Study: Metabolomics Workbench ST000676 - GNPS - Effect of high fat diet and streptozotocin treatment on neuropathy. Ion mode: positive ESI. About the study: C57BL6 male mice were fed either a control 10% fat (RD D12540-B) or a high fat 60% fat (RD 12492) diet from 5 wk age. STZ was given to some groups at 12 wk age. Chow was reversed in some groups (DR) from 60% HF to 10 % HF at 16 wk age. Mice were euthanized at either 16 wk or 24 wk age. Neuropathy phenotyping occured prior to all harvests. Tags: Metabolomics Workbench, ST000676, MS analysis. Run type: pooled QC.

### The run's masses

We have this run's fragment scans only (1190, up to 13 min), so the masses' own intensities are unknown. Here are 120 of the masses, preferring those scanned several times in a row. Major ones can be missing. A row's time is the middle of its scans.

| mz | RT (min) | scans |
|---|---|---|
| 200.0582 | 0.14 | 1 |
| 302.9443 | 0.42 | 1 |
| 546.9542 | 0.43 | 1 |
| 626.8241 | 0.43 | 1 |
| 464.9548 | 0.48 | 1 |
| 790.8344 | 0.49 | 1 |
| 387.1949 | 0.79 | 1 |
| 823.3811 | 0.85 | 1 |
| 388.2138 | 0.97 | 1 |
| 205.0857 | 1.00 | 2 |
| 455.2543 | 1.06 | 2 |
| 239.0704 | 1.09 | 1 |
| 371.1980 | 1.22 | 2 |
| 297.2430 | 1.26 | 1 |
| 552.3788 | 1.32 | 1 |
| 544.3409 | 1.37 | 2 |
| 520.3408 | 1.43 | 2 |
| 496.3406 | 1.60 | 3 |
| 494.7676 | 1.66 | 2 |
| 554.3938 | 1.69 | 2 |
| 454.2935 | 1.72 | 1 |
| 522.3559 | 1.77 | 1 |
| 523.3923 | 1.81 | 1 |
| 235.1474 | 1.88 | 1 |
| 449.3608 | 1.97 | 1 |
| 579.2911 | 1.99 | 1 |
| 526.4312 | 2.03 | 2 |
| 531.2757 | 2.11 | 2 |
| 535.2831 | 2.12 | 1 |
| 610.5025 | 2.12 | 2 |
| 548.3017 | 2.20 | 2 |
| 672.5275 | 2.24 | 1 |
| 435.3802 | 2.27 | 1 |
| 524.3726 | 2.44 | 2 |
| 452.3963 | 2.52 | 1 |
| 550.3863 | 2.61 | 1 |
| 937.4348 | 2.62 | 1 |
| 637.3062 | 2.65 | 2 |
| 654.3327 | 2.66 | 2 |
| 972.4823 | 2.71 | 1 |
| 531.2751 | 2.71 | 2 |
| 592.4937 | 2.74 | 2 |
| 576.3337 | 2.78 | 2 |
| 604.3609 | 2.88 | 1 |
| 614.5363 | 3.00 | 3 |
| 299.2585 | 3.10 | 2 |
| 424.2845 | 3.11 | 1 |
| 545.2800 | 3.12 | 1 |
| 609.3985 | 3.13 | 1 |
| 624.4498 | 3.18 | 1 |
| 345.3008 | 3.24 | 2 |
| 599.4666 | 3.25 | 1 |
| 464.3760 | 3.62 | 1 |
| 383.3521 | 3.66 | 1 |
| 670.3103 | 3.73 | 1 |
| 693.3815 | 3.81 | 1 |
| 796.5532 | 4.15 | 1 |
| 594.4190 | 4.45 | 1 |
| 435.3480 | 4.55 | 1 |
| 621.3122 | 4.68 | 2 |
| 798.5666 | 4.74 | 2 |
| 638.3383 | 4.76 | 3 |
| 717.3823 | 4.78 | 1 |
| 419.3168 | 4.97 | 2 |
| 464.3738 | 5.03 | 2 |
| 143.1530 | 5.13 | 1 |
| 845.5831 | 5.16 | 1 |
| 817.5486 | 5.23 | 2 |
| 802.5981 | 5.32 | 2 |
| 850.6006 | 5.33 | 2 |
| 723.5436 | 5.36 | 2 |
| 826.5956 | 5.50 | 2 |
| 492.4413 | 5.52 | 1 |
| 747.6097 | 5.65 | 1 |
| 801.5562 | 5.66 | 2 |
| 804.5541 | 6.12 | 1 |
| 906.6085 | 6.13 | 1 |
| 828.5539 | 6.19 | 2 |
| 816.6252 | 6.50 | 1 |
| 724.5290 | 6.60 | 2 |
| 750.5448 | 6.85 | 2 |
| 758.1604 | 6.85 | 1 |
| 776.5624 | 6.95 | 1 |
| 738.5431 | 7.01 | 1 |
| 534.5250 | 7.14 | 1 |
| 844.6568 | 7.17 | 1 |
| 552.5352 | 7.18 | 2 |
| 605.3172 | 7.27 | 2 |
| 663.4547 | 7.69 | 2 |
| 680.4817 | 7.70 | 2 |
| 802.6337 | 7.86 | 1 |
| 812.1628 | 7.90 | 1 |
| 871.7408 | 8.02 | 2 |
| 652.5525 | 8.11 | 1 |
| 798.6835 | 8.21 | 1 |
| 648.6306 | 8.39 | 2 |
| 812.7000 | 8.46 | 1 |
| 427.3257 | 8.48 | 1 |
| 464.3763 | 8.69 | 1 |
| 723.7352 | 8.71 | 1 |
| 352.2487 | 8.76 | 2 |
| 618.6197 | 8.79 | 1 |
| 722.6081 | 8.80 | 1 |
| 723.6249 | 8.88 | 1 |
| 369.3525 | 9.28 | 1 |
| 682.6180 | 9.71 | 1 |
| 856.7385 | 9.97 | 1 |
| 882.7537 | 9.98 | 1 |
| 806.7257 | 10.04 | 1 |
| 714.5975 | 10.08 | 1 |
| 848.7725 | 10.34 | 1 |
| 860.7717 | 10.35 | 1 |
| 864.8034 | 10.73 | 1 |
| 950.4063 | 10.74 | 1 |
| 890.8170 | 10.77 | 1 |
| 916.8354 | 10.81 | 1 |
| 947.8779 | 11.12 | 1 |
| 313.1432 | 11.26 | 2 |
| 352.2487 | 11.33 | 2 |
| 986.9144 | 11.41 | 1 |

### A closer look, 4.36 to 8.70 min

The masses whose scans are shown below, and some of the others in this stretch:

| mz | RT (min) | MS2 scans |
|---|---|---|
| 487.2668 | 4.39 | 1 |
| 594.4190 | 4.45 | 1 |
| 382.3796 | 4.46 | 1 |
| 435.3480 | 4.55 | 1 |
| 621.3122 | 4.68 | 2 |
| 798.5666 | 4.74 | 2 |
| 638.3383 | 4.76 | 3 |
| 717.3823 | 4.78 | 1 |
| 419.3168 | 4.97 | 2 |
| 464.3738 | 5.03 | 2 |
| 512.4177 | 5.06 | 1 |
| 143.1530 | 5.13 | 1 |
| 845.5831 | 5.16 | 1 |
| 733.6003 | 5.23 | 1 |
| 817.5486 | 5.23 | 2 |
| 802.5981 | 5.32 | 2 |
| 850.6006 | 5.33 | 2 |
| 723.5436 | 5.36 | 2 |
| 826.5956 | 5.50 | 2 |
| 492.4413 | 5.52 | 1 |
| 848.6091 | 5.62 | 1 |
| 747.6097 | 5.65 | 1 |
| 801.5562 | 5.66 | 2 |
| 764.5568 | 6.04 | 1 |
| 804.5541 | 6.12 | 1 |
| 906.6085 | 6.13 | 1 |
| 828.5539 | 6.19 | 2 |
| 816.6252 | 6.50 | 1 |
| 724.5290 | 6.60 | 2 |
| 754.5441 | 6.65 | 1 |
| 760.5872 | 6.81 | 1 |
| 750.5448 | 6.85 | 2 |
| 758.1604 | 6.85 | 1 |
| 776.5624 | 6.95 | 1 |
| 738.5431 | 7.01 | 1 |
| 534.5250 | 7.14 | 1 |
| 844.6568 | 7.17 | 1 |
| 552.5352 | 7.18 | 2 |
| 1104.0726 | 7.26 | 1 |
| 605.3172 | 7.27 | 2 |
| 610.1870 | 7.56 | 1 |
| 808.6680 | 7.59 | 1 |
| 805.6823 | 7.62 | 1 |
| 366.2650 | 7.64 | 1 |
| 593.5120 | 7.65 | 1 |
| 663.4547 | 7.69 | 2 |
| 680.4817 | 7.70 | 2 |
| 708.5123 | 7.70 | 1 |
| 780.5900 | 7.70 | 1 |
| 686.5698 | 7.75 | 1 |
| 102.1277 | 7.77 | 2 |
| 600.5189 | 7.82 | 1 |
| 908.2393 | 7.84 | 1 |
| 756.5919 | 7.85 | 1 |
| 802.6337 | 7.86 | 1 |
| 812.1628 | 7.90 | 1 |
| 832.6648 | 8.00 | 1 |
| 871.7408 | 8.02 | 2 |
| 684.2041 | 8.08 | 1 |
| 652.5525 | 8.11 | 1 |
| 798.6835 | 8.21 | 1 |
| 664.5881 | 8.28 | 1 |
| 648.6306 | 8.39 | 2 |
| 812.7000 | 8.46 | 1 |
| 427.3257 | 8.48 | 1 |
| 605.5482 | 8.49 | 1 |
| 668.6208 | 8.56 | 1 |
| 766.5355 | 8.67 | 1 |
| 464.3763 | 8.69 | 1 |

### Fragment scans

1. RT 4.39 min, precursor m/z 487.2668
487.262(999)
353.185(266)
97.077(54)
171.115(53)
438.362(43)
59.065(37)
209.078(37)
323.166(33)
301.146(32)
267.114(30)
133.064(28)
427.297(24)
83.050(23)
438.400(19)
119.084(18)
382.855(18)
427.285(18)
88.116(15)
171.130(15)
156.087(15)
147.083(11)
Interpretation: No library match. No formula scored well. Low-mass fragments fit 97.077 C5H9N2+, 83.050 C5H7O+.

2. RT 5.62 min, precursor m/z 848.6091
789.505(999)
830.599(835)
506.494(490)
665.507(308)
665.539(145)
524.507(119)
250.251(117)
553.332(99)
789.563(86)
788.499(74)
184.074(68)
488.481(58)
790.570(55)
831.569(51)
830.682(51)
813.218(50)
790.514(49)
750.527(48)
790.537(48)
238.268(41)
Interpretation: Ion formula C45H86NO13+; adduct and structure open. (p = 0.99). Class: Sphingolipids.
Peak assignments:
  830.599 C45H84NO12+ loss of H2O
  790.570 C42H80NO12+ loss of C3H6O
  506.494 C33H64NO2+
  488.481 C33H62NO+

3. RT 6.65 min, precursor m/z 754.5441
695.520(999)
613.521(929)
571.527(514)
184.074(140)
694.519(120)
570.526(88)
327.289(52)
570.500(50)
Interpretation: Ion formula C42H77NO8P+; adduct and structure open. (p = 0.99). Class: Glycerophospholipids.
Peak assignments:
  694.519 C40H73NO6P+ loss of C2H4O2
  613.521 C40H69O4+ loss of C2H8NO4P
  570.526 C38H68NO2+ loss of C4H9O6P
  570.500 C34H69NO3P+ loss of C8H8O5
  327.289 C20H39O3+
  184.074 C5H15NO4P+

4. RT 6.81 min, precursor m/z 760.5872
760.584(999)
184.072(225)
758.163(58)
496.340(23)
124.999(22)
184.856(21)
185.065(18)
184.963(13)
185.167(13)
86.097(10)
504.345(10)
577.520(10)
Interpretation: Tentative composition C42H83NO8P+. A better scan would help confirm this.

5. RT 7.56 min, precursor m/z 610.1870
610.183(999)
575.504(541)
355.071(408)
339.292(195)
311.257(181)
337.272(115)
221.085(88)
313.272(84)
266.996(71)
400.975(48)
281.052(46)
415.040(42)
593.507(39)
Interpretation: Reads as siloxane background ion. (p = 0.95)

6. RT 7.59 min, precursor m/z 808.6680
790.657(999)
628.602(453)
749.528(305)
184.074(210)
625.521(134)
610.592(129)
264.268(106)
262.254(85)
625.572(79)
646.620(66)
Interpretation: A weak lead: HexCer 42:3;O2, C48H89NO8, [M+H]+. (p = 0.52).
Peak assignments:
  790.657 C48H88NO7+ loss of H2O
  628.602 C42H78NO2+ loss of C6H12O6
  610.592 C42H76NO+ loss of C6H14O7
  264.268 C18H34N+
  262.254 C18H32N+

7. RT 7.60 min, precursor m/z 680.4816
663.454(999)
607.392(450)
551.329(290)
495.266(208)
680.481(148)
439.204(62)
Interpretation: Tentatively Tris(2,4-di-tert-butylphenyl)phosphate, CC(C)(C)c1ccc(OP(=O)(Oc2ccc(C(C)(C)C)cc2C(C)(C)C)Oc2ccc(C(C)(C)C)cc2C(C)(C)C)c(C(C)(C)C)c1 (C42H63O4P, [M+NH4]+). (p = 0.61). Class: Organic phosphoric acids and derivatives.
Peak assignments:
  680.481 C42H67NO4P+ precursor
  663.454 C42H64O4P+ loss of NH3
  607.392 C38H56O4P+ loss of C4H11N
  551.329 C34H48O4P+ loss of C8H19N
  495.266 C30H40O4P+ loss of C12H27N
  439.204 C26H32O4P+
Chance of each structure for C42H63O4P [M+NH4]+:
  0.61 Tris(2,4-di-tert-butylphenyl)phosphate, CC(C)(C)c1ccc(OP(=O)(Oc2ccc(C(C)(C)C)cc2C(C)(C)C)Oc2ccc(C(C)(C)C)cc2C(C)(C)C)c(C(C)(C)C)c1
  0.04 tris(3,5-ditert-butylphenyl) phosphate, CC(C)(C)c1cc(OP(=O)(Oc2cc(C(C)(C)C)cc(C(C)(C)C)c2)Oc2cc(C(C)(C)C)cc(C(C)(C)C)c2)cc(C(C)(C)C)c1
  0.35 other

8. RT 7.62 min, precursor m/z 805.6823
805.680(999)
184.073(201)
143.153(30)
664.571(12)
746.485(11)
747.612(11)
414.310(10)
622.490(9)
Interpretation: Likely the lipid SM 40:0;O3 (C45H93N2O7P, [M+H]+). (p = 0.79).
Peak assignments:
  805.680 C45H94N2O7P+ precursor
  184.073 C5H15NO4P+
  143.153 C8H19N2+

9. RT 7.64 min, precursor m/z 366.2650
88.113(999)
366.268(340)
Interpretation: Tentative composition C21H36NO4+. A better scan would help confirm this. (p = 0.70).
Peak assignments:
  366.268 C21H36NO4+ precursor
  88.113 C5H14N+

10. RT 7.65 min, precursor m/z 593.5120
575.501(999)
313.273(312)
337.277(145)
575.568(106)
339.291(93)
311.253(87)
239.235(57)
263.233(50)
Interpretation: C37H69O5+; most likely C37H68O5 as [M+H]+. No structure assigned. A better scan would help confirm this. (p = 0.74).
Peak assignments:
  575.501 C37H67O4+ loss of H2O
  339.291 C21H39O3+
  313.273 C19H37O3+

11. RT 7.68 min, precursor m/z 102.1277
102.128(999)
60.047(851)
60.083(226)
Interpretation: Tentative composition C6H16N+.

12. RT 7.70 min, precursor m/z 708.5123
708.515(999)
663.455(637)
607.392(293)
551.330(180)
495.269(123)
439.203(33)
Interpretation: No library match. Formula candidates: C44H71NO4P+, score 0.08. Precursor loses C2H7N to 663.455.

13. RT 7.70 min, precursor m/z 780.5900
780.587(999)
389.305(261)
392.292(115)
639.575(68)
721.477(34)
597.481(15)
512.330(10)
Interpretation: A weak lead: PE O-40:5, C45H82NO7P, [M+H]+. (p = 0.52).
Peak assignments:
  780.587 C45H83NO7P+ precursor
  639.575 C43H75O3+ loss of C2H8NO4P
  392.292 C20H43NO4P+
  389.305 C25H41O3+

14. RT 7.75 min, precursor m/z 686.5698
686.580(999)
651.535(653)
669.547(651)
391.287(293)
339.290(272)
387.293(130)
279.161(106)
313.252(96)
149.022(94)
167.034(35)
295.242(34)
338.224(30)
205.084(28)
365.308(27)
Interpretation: Tentative composition C43H76NO5+.
Peak assignments:
  686.580 C43H76NO5+ precursor
  669.547 C43H73O5+ loss of NH3
  651.535 C43H71O4+ loss of H2O + NH3
  391.287 C24H39O4+
  339.290 C21H39O3+
  313.252 C22H33O+
  295.242 C22H31+
  279.161 C16H23O4+
  167.034 C8H7O4+

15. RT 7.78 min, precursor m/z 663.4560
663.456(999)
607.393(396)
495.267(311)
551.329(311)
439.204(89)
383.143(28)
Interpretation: Appears at about the same time as scan 7, and together they fit one molecule, C42H63O4P, as [M+NH4]+ there and [M+H]+ here. [M+H]+ of Tris(2,4-di-tert-butylphenyl)phosphate (C42H63O4P); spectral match. CC(C)(C)c1ccc(OP(=O)(Oc2ccc(C(C)(C)C)cc2C(C)(C)C)Oc2ccc(C(C)(C)C)cc2C(C)(C)C)c(C(C)(C)C)c1. Class: Organic acids and derivatives > Organic phosphoric acids and derivatives.
Peak assignments:
  663.456 C42H64O4P+ precursor
  607.393 C38H56O4P+ loss of C4H8
  551.329 C34H48O4P+ loss of C8H16
  495.267 C30H40O4P+ loss of C12H24
  439.204 C26H32O4P+
  383.143 C22H24O4P+

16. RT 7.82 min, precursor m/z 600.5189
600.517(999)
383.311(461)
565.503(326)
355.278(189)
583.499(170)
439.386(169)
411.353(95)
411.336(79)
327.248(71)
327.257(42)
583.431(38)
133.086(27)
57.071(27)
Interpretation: Ion formula C35H70NO6+; adduct and structure open. A better scan would help confirm this.

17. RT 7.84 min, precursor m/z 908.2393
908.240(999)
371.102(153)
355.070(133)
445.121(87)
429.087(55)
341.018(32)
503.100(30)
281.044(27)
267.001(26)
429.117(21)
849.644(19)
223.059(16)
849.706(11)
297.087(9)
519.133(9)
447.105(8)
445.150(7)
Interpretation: Reads as siloxane background ion. (p = 0.95)

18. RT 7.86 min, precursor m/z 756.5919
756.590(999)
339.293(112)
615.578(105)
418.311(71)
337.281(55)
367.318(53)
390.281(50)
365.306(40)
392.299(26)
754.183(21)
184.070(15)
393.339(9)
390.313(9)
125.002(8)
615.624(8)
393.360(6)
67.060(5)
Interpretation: Ion formula C43H83NO7P+; adduct and structure open.

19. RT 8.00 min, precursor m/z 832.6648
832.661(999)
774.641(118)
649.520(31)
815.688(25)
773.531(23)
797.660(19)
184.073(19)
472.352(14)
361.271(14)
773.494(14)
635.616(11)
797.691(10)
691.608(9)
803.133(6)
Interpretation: A weak lead: HexCer 42:2;O2, C48H91NO8, [M+Na]+. This ion alone may not settle the call. (p = 0.51).
Peak assignments:
  832.661 C48H91NNaO8+ precursor
  774.641 C48H86O7+•
  691.608 C40H83O8+ loss of C8H8NNa
  635.616 C45H79O+
  472.352 C28H49NaO4+•
  361.271 C21H38NaO3+

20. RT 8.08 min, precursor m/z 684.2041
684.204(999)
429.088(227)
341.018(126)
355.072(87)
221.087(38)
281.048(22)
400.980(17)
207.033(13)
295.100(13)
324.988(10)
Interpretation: Reads as siloxane background ion. (p = 0.95)

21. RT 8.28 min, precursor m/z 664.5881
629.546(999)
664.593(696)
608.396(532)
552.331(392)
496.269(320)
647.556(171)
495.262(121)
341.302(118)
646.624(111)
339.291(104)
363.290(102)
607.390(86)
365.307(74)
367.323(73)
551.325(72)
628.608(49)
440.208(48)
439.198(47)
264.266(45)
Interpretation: Ion formula C41H78NO5+; adduct and structure open. A better scan would help confirm this.

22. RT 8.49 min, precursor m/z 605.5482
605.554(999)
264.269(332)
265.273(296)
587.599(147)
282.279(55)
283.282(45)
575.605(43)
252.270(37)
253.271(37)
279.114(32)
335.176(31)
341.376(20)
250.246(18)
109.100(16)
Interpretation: Tentative composition C39H73O4+. This ion alone may not settle the call.

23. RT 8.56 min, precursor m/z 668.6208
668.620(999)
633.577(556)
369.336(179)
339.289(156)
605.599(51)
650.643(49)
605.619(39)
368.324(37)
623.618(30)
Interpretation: [M+NH4]+ of DG 18:1_20:0, C41H78O5 (rule-based lipid annotation).
Peak assignments:
  668.620 C41H82NO5+ precursor
  369.336 C23H45O3+
  339.289 C21H39O3+

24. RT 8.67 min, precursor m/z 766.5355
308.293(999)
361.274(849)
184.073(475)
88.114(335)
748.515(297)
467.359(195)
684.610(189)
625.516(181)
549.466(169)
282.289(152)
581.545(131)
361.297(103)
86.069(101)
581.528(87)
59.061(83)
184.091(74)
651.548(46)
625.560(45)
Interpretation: Tentative composition C41H78NNaO8P+. (p = 0.58). Class: Glycerophospholipids.
Peak assignments:
  625.516 C39H70NaO4+ loss of C2H8NO4P
  361.297 C20H41O5+
  361.274 C23H37O3+
  308.293 C18H39NNaO+

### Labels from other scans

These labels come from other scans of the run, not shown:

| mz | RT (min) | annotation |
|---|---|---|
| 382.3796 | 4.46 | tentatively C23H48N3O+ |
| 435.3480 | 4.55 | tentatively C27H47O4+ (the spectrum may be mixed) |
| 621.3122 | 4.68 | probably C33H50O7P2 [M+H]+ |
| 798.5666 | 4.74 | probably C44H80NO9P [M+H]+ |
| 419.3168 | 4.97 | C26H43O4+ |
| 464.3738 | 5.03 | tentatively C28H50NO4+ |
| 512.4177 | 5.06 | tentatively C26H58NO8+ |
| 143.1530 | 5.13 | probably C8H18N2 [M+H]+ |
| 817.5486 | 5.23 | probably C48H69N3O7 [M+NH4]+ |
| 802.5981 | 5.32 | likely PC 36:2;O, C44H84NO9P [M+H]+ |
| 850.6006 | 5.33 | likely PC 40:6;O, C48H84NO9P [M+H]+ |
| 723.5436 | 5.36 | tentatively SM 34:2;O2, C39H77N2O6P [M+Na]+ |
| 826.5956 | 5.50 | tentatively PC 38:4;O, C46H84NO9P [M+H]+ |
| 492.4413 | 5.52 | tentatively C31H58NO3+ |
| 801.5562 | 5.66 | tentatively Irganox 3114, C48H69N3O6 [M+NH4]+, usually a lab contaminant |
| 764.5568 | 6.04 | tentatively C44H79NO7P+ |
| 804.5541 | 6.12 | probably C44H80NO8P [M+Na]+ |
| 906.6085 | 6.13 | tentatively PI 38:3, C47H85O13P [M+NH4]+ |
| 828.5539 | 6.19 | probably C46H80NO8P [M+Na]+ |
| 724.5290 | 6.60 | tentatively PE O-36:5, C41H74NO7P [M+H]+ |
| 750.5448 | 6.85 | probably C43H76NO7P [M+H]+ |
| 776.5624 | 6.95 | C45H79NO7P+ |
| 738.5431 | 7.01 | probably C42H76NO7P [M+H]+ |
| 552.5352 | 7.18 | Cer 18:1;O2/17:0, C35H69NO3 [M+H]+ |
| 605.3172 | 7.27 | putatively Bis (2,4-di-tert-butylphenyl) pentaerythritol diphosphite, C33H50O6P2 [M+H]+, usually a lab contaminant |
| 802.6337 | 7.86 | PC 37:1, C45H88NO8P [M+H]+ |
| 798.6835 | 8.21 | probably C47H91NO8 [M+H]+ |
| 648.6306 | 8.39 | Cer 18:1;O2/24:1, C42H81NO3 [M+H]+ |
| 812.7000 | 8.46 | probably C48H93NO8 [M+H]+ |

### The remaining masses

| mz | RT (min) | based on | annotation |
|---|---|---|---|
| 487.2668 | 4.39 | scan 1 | unlabelled |
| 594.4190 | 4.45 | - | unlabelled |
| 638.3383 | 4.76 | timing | probably [M+NH4]+ of the molecule that gives 621.3122 (C33H50O7P2) |
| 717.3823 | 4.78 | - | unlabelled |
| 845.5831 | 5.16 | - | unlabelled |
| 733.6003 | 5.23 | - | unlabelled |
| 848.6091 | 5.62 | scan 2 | C45H86NO13+ |
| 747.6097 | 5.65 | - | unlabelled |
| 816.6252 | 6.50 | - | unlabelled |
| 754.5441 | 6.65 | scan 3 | C42H77NO8P+ |
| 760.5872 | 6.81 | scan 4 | tentatively C42H83NO8P+ |
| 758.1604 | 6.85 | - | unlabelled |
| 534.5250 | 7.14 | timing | probably [M+H-H2O]+ of the molecule that gives 552.5352 (Cer 18:1;O2/17:0) |
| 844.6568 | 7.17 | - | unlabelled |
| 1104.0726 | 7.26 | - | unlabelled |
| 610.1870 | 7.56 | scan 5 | probably a siloxane background ion |
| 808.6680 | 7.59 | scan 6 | tentatively HexCer 42:3;O2, C48H89NO8 [M+H]+ |
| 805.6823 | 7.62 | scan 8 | likely SM 40:0;O3, C45H93N2O7P [M+H]+ |
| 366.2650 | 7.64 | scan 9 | tentatively C21H36NO4+ |
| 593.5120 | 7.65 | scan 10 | probably C37H68O5 [M+H]+ |
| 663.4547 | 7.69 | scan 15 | putatively Tris(2,4-di-tert-butylphenyl)phosphate, C42H63O4P [M+H]+, usually a lab contaminant |
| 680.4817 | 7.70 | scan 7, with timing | probably [M+NH4]+ of the molecule that gives 663.4547 (putatively Tris(2,4-di-tert-butylphenyl)phosphate), usually a lab contaminant |
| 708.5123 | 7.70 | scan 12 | unlabelled |
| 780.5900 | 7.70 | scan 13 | tentatively PE O-40:5, C45H82NO7P [M+H]+ |
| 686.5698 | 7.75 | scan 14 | tentatively C43H76NO5+ |
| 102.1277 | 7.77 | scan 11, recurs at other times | tentatively C6H16N+ (perhaps background, or a peak's tail) |
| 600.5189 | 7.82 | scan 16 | probably C35H70NO6+ |
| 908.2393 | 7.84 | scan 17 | probably a siloxane background ion |
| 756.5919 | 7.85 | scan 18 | probably C43H83NO7P+ |
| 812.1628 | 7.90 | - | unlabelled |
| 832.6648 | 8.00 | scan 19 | tentatively HexCer 42:2;O2, C48H91NO8 [M+Na]+ |
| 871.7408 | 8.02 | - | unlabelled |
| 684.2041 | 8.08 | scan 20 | probably a siloxane background ion |
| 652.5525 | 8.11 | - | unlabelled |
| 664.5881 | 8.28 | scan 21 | probably C41H78NO5+ |
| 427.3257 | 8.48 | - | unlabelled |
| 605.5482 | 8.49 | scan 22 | tentatively C39H73O4+ |
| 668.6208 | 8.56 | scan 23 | DG 18:1_20:0, C41H78O5 [M+NH4]+ |
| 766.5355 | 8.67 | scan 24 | tentatively C41H78NNaO8P+ |
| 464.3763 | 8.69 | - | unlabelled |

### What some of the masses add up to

- At 4.68 min, 2 masses probably come from one molecule, C33H50O7P2: 621.3122 [M+H]+ and 638.3383 [M+NH4]+.
- At 7.18 min, 2 masses probably come from one molecule, Cer 18:1;O2/17:0 (C35H69NO3): 552.5352 [M+H]+ and 534.5250 [M+H-H2O]+.
- At 7.69 min, 2 masses probably come from one molecule, putatively Tris(2,4-di-tert-butylphenyl)phosphate (C42H63O4P), usually a lab contaminant: 663.4547 [M+H]+ and 680.4817 [M+NH4]+.